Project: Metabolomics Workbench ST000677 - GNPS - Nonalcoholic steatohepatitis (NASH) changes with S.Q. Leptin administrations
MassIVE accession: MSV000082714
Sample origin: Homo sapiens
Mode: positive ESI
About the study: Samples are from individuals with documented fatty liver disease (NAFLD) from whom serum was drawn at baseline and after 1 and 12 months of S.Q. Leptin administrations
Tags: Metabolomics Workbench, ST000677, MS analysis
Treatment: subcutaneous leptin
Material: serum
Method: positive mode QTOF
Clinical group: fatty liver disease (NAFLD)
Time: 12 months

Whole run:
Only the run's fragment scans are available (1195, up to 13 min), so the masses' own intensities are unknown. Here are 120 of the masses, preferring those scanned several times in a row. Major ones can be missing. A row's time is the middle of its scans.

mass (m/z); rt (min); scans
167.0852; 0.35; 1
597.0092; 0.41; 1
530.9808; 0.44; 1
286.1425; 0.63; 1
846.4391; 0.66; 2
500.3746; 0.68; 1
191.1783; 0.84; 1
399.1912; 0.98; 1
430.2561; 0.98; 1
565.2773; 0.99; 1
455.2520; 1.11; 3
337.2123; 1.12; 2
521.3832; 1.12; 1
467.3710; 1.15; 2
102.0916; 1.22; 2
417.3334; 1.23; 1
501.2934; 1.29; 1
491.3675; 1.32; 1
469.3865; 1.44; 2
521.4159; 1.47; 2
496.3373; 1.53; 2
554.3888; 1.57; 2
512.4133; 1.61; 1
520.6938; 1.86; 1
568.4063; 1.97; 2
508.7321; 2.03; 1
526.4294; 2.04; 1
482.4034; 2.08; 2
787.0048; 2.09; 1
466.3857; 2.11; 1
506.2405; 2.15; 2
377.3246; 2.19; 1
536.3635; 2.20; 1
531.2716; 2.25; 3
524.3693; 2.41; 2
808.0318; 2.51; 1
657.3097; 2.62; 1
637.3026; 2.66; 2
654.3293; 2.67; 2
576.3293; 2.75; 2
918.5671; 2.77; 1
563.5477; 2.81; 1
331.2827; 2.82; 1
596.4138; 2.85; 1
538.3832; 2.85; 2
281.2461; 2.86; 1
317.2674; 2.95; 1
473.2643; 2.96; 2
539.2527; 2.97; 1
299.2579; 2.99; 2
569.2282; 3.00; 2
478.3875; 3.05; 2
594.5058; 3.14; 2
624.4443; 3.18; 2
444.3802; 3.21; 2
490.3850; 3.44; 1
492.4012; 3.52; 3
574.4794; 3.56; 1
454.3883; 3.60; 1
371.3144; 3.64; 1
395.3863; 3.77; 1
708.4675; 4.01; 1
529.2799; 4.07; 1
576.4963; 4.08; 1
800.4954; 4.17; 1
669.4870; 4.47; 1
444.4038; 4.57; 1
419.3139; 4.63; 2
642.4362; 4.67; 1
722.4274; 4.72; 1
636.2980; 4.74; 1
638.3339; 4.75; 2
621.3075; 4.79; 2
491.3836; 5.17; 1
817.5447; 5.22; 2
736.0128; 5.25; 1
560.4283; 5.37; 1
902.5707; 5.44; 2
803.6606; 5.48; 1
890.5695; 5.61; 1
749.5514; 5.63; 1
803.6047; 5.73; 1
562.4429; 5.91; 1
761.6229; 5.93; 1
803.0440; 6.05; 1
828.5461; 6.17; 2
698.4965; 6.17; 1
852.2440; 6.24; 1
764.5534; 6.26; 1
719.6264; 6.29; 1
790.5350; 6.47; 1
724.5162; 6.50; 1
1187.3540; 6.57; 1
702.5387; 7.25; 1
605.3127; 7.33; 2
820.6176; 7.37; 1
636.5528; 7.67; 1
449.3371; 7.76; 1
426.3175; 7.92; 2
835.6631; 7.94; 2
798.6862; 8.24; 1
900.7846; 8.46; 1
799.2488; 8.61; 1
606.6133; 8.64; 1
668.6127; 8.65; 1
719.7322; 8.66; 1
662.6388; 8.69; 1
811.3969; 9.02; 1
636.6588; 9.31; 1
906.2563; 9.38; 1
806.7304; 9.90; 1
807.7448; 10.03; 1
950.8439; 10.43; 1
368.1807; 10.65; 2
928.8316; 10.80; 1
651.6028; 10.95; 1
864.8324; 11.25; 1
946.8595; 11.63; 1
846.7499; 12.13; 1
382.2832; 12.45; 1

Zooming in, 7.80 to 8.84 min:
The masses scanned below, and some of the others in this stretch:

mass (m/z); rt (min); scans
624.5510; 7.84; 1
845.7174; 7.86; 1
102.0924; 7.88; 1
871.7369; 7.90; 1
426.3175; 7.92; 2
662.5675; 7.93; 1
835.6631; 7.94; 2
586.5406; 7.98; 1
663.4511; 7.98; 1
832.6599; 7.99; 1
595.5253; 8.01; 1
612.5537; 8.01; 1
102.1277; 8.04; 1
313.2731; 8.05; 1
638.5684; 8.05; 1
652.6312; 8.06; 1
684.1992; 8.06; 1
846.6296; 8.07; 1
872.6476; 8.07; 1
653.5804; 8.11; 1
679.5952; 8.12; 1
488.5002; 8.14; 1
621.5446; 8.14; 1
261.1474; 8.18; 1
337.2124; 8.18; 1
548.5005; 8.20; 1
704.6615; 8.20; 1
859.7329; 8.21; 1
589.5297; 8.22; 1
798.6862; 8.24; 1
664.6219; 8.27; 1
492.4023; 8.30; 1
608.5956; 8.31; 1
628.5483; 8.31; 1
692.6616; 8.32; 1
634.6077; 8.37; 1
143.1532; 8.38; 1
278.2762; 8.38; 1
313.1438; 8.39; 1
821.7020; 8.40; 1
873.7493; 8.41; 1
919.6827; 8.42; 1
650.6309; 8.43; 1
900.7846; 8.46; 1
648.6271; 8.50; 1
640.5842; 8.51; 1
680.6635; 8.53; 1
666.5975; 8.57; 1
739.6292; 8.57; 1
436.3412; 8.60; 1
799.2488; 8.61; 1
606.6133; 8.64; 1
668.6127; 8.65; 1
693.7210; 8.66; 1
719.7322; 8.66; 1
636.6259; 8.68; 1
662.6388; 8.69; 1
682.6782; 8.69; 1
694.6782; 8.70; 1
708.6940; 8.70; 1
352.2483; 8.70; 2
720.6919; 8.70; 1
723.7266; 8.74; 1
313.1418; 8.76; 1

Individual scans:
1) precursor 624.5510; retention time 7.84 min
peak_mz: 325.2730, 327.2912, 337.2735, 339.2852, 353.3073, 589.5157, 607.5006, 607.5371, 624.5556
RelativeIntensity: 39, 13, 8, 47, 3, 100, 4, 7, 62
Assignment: Likely formula C38H70O5 ([M+NH4]+, ion C38H74NO5+). Likely class: Glycerolipids.
Peak assignments:
  m/z 325.2730 C20H37O3+
  m/z 327.2912 C23H37N+•
  m/z 337.2735 C21H37O3+
  m/z 589.5157 C38H69O4+
  m/z 624.5556 precursor

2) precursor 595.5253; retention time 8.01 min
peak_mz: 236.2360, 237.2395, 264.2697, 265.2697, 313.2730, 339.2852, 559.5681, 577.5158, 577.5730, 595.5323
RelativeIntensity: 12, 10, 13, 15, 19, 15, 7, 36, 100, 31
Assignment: Tentative composition C37H71O5+. Some main peaks are unassigned, so the spectrum may be mixed.

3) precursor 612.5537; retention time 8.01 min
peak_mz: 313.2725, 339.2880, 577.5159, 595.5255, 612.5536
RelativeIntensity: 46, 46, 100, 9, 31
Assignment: The fragments point to diacylglycerol: DG 16:0_18:1, C37H70O5, [M+NH4]+.
Peak assignments:
  m/z 313.2725 C19H37O3+
  m/z 339.2880 C21H39O3+
  m/z 577.5159 C37H69O4+
  m/z 595.5255 C37H71O5+
  m/z 612.5536 precursor

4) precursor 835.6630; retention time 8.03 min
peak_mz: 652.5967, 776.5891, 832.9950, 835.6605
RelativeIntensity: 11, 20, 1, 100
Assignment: Probably SM 42:2;O2, C47H93N2O6P, as [M+Na]+.
Peak assignments:
  m/z 776.5891 C44H84NNaO6P+
  m/z 835.6605 precursor

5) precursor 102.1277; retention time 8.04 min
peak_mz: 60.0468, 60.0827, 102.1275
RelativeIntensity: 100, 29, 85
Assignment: Tentative composition C6H16N+.

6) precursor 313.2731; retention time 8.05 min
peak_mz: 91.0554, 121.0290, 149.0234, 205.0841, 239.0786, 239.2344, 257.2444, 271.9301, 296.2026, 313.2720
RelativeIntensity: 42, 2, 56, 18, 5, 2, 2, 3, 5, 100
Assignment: Ion formula C19H37O3+; adduct and structure open. This scan alone may not settle the call.

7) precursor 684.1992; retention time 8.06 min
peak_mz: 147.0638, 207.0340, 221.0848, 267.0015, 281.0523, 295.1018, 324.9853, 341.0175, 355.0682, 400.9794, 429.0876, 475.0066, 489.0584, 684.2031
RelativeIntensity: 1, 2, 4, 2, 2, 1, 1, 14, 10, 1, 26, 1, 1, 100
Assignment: Reads as siloxane background ion.

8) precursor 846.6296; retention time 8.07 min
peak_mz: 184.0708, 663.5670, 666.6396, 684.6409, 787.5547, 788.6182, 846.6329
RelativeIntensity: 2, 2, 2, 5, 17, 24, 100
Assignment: Tentative composition C48H90NNaO7P+. Likely class: Glycerophospholipids.
Peak assignments:
  m/z 666.6396 C42H84NO4+
  m/z 787.5547 C45H81NaO7P+
  m/z 846.6329 precursor

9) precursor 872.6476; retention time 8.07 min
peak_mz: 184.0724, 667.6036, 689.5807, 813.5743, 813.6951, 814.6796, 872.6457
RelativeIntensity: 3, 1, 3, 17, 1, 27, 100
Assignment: Ion formula C50H92NNaO7P+; adduct and structure open.

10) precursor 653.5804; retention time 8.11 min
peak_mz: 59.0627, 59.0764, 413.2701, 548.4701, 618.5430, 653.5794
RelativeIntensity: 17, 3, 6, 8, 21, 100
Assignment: Tentative composition C39H77N2O5+.

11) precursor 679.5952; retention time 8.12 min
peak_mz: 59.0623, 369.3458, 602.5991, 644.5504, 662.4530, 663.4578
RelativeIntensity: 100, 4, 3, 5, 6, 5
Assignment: Ion formula C41H79N2O5+; adduct and structure open. This ion alone may not settle the call.

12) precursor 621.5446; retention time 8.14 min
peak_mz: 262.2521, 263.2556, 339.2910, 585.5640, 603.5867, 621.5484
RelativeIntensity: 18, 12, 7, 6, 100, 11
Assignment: Tentative composition C39H73O5+. Some main peaks are unassigned, so the spectrum may be mixed.

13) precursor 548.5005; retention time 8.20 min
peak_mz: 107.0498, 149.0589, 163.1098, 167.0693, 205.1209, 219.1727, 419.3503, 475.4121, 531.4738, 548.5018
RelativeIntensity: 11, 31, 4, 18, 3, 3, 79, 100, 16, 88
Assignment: Likely Irganox 1076, CCCCCCCCCCCCCCCCCCOC(=O)CCc1cc(C(C)(C)C)c(O)c(C(C)(C)C)c1 or a close isomer (C35H62O3, [M+NH4]+). Likely class: Fatty Acyls.
Peak assignments:
  m/z 107.0498 C7H7O+
  m/z 149.0589 C9H9O2+
  m/z 167.0693 C9H11O3+
  m/z 419.3503 C27H47O3+
  m/z 475.4121 C31H55O3+
  m/z 531.4738 C35H63O3+
  m/z 548.5018 precursor

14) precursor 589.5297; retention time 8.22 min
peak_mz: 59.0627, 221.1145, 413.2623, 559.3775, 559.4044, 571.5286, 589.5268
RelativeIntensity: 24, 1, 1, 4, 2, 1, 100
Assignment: Tentative composition C37H69N2O3+. This ion alone may not settle the call.

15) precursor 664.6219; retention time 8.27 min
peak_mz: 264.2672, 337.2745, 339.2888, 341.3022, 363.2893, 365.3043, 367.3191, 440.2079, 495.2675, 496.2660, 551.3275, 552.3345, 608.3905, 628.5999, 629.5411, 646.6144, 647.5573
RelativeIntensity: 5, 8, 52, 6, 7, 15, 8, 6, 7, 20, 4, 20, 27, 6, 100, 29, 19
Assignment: Tentative composition C42H82NO4+.

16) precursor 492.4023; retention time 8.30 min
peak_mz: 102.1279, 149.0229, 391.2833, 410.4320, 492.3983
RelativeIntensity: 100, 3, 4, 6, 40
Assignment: Tentative composition C30H54NO4+.

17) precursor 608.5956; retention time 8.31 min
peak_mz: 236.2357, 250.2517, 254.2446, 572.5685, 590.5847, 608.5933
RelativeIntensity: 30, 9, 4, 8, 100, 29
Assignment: Tentatively the lipid Cer 39:1;O2 (C39H77NO3, [M+H]+).
Peak assignments:
  m/z 236.2357 C16H30N+
  m/z 250.2517 C17H32N+
  m/z 590.5847 C39H76NO2+
  m/z 608.5933 precursor

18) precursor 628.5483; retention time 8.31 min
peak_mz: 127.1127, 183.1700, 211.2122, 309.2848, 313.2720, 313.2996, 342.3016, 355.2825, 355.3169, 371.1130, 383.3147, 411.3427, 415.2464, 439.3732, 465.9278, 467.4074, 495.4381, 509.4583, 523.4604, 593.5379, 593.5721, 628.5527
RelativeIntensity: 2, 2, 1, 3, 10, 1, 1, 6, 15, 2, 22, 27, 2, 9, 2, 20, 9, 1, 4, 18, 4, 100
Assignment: Ion formula C37H74NO6+; adduct and structure open. Likely class: Glycerolipids.
Peak assignments:
  m/z 313.2720 C19H37O3+
  m/z 342.3016 C20H40NO3+
  m/z 355.2825 C21H39O4+
  m/z 383.3147 C23H43O4+
  m/z 467.4074 C29H55O4+
  m/z 495.4381 C31H59O4+
  m/z 628.5527 precursor

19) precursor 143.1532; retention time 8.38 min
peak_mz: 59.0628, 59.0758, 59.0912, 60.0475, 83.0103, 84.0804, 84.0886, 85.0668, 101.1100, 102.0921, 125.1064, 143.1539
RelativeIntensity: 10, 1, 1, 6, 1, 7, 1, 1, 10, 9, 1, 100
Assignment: Tentative composition C8H19N2+. The call may need more than this one scan.

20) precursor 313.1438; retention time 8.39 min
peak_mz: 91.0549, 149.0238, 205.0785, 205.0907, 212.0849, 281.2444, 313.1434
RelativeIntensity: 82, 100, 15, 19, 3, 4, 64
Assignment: [M+H]+ of C19H20O4: Benzyl butyl phthalate, CCCCOC(=O)c1ccccc1C(=O)OCc1ccccc1, or an isomer much like it. Likely class: Benzene and substituted derivatives.
Candidates for C19H20O4 [M+H]+, with the chance of each:
  Benzyl butyl phthalate, CCCCOC(=O)c1ccccc1C(=O)OCc1ccccc1, p=0.41
  none of these, p=0.59
Peak assignments:
  m/z 91.0549 C7H7+
  m/z 149.0238 C8H5O3+
  m/z 313.1434 precursor

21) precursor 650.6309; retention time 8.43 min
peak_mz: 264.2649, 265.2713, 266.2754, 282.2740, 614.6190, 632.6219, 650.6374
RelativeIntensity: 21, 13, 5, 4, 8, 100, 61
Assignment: Tentative composition C42H82NO3+. The selected precursor is its M+2 isotope peak.

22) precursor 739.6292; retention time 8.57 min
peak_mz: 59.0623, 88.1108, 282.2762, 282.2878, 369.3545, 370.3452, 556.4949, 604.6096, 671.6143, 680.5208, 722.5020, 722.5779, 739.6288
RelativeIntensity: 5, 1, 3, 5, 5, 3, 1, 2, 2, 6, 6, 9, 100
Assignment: Tentative composition C47H83N2O4+. This ion alone may not settle the call.

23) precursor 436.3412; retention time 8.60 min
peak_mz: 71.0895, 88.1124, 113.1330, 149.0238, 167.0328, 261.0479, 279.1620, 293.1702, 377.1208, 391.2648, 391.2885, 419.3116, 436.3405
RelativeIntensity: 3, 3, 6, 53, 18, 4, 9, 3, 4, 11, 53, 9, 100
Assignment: Ion formula C26H46NO4+; adduct and structure open. This scan alone may not settle the call.

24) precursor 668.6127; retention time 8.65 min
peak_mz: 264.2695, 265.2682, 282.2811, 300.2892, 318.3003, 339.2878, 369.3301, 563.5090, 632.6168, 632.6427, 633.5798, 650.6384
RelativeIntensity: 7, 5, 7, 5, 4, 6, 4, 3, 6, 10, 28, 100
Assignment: Ion formula C41H82NO5+; adduct and structure open. This scan alone may not settle the call.

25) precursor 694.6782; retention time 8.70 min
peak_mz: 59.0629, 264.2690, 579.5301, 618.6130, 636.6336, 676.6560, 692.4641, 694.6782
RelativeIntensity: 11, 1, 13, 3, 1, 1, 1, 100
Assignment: Reads as inorganic or metal-containing ion.

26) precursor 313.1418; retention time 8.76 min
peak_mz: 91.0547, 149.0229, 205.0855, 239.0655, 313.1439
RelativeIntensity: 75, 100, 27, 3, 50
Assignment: Likely Benzyl butyl phthalate, CCCCOC(=O)c1ccccc1C(=O)OCc1ccccc1 or a close isomer (C19H20O4, [M+H]+). Likely class: Benzene and substituted derivatives.
Candidates for C19H20O4 [M+H]+, with the chance of each:
  Benzyl butyl phthalate, CCCCOC(=O)c1ccccc1C(=O)OCc1ccccc1, p=0.45
  none of these, p=0.55
Peak assignments:
  m/z 91.0547 C7H7+
  m/z 149.0229 C8H5O3+
  m/z 205.0855 C12H13O3+
  m/z 313.1439 precursor

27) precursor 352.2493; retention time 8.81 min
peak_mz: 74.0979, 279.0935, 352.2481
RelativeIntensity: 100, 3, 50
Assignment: Tentative composition C20H34NO4+. This scan alone may not settle the call.

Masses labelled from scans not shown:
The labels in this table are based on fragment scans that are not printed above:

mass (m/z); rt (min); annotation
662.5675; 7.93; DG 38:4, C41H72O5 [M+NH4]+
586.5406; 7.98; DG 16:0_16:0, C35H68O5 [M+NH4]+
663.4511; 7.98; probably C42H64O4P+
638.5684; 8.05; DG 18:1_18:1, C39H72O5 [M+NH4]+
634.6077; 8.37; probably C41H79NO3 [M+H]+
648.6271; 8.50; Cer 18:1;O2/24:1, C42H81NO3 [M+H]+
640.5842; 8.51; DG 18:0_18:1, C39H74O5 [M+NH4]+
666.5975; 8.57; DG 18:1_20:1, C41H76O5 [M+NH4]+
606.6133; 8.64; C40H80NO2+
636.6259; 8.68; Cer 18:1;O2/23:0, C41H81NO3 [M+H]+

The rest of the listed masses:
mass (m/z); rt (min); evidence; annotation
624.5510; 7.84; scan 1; probably C38H70O5 [M+NH4]+
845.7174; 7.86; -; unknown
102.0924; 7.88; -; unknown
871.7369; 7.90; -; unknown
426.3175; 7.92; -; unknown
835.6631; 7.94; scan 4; likely SM 42:2;O2, C47H93N2O6P [M+Na]+
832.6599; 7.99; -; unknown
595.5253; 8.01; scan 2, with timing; probably [M+H]+ of the molecule that gives 612.5537 (DG 16:0_18:1)
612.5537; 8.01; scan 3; DG 16:0_18:1, C37H70O5 [M+NH4]+
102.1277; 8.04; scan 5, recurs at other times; tentatively C6H16N+ (perhaps background, or a peak's tail)
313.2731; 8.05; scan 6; probably C19H37O3+
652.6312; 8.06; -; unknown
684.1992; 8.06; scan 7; probably a siloxane background ion
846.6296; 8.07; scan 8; tentatively C48H90NNaO7P+
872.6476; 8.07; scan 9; probably C50H92NNaO7P+
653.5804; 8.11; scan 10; tentatively C39H77N2O5+
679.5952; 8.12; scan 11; probably C41H79N2O5+
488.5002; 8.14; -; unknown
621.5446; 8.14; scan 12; tentatively C39H73O5+ (the spectrum may be mixed)
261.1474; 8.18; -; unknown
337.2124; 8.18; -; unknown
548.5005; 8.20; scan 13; likely Irganox 1076 or an isomer, C35H62O3 [M+NH4]+, usually a lab contaminant
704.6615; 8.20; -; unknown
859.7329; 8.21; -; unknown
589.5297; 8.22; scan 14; tentatively C37H69N2O3+
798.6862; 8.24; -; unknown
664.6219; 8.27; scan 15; tentatively C42H82NO4+
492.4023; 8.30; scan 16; tentatively C30H54NO4+
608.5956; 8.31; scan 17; tentatively Cer 39:1;O2, C39H77NO3 [M+H]+
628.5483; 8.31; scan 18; C37H74NO6+
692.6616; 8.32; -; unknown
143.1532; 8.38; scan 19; tentatively C8H19N2+
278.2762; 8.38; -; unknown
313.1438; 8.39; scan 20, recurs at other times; Benzyl butyl phthalate or an isomer, C19H20O4 [M+H]+, usually a lab contaminant (perhaps background, or a peak's tail)
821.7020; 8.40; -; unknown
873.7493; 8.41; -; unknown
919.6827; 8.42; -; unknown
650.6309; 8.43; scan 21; perhaps an isotope peak of C42H82NO3+
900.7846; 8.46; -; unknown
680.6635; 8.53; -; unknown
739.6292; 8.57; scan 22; tentatively C47H83N2O4+
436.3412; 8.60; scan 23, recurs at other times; probably C26H46NO4+ (perhaps background, or a peak's tail)
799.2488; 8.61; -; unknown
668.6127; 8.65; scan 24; probably C41H82NO5+
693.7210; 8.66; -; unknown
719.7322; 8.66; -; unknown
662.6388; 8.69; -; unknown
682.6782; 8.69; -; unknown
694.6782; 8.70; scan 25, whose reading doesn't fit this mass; unknown
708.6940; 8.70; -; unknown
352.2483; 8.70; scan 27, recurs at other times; tentatively C20H34NO4+ (perhaps background, or a peak's tail)
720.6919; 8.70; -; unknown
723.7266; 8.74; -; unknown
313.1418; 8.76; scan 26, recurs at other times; likely Benzyl butyl phthalate or an isomer, C19H20O4 [M+H]+, usually a lab contaminant (perhaps background, or a peak's tail)

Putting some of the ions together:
- At 8.01 min, 2 masses probably come from one molecule, DG 16:0_18:1 (C37H70O5): 612.5537 [M+NH4]+ and 595.5253 [M+H]+.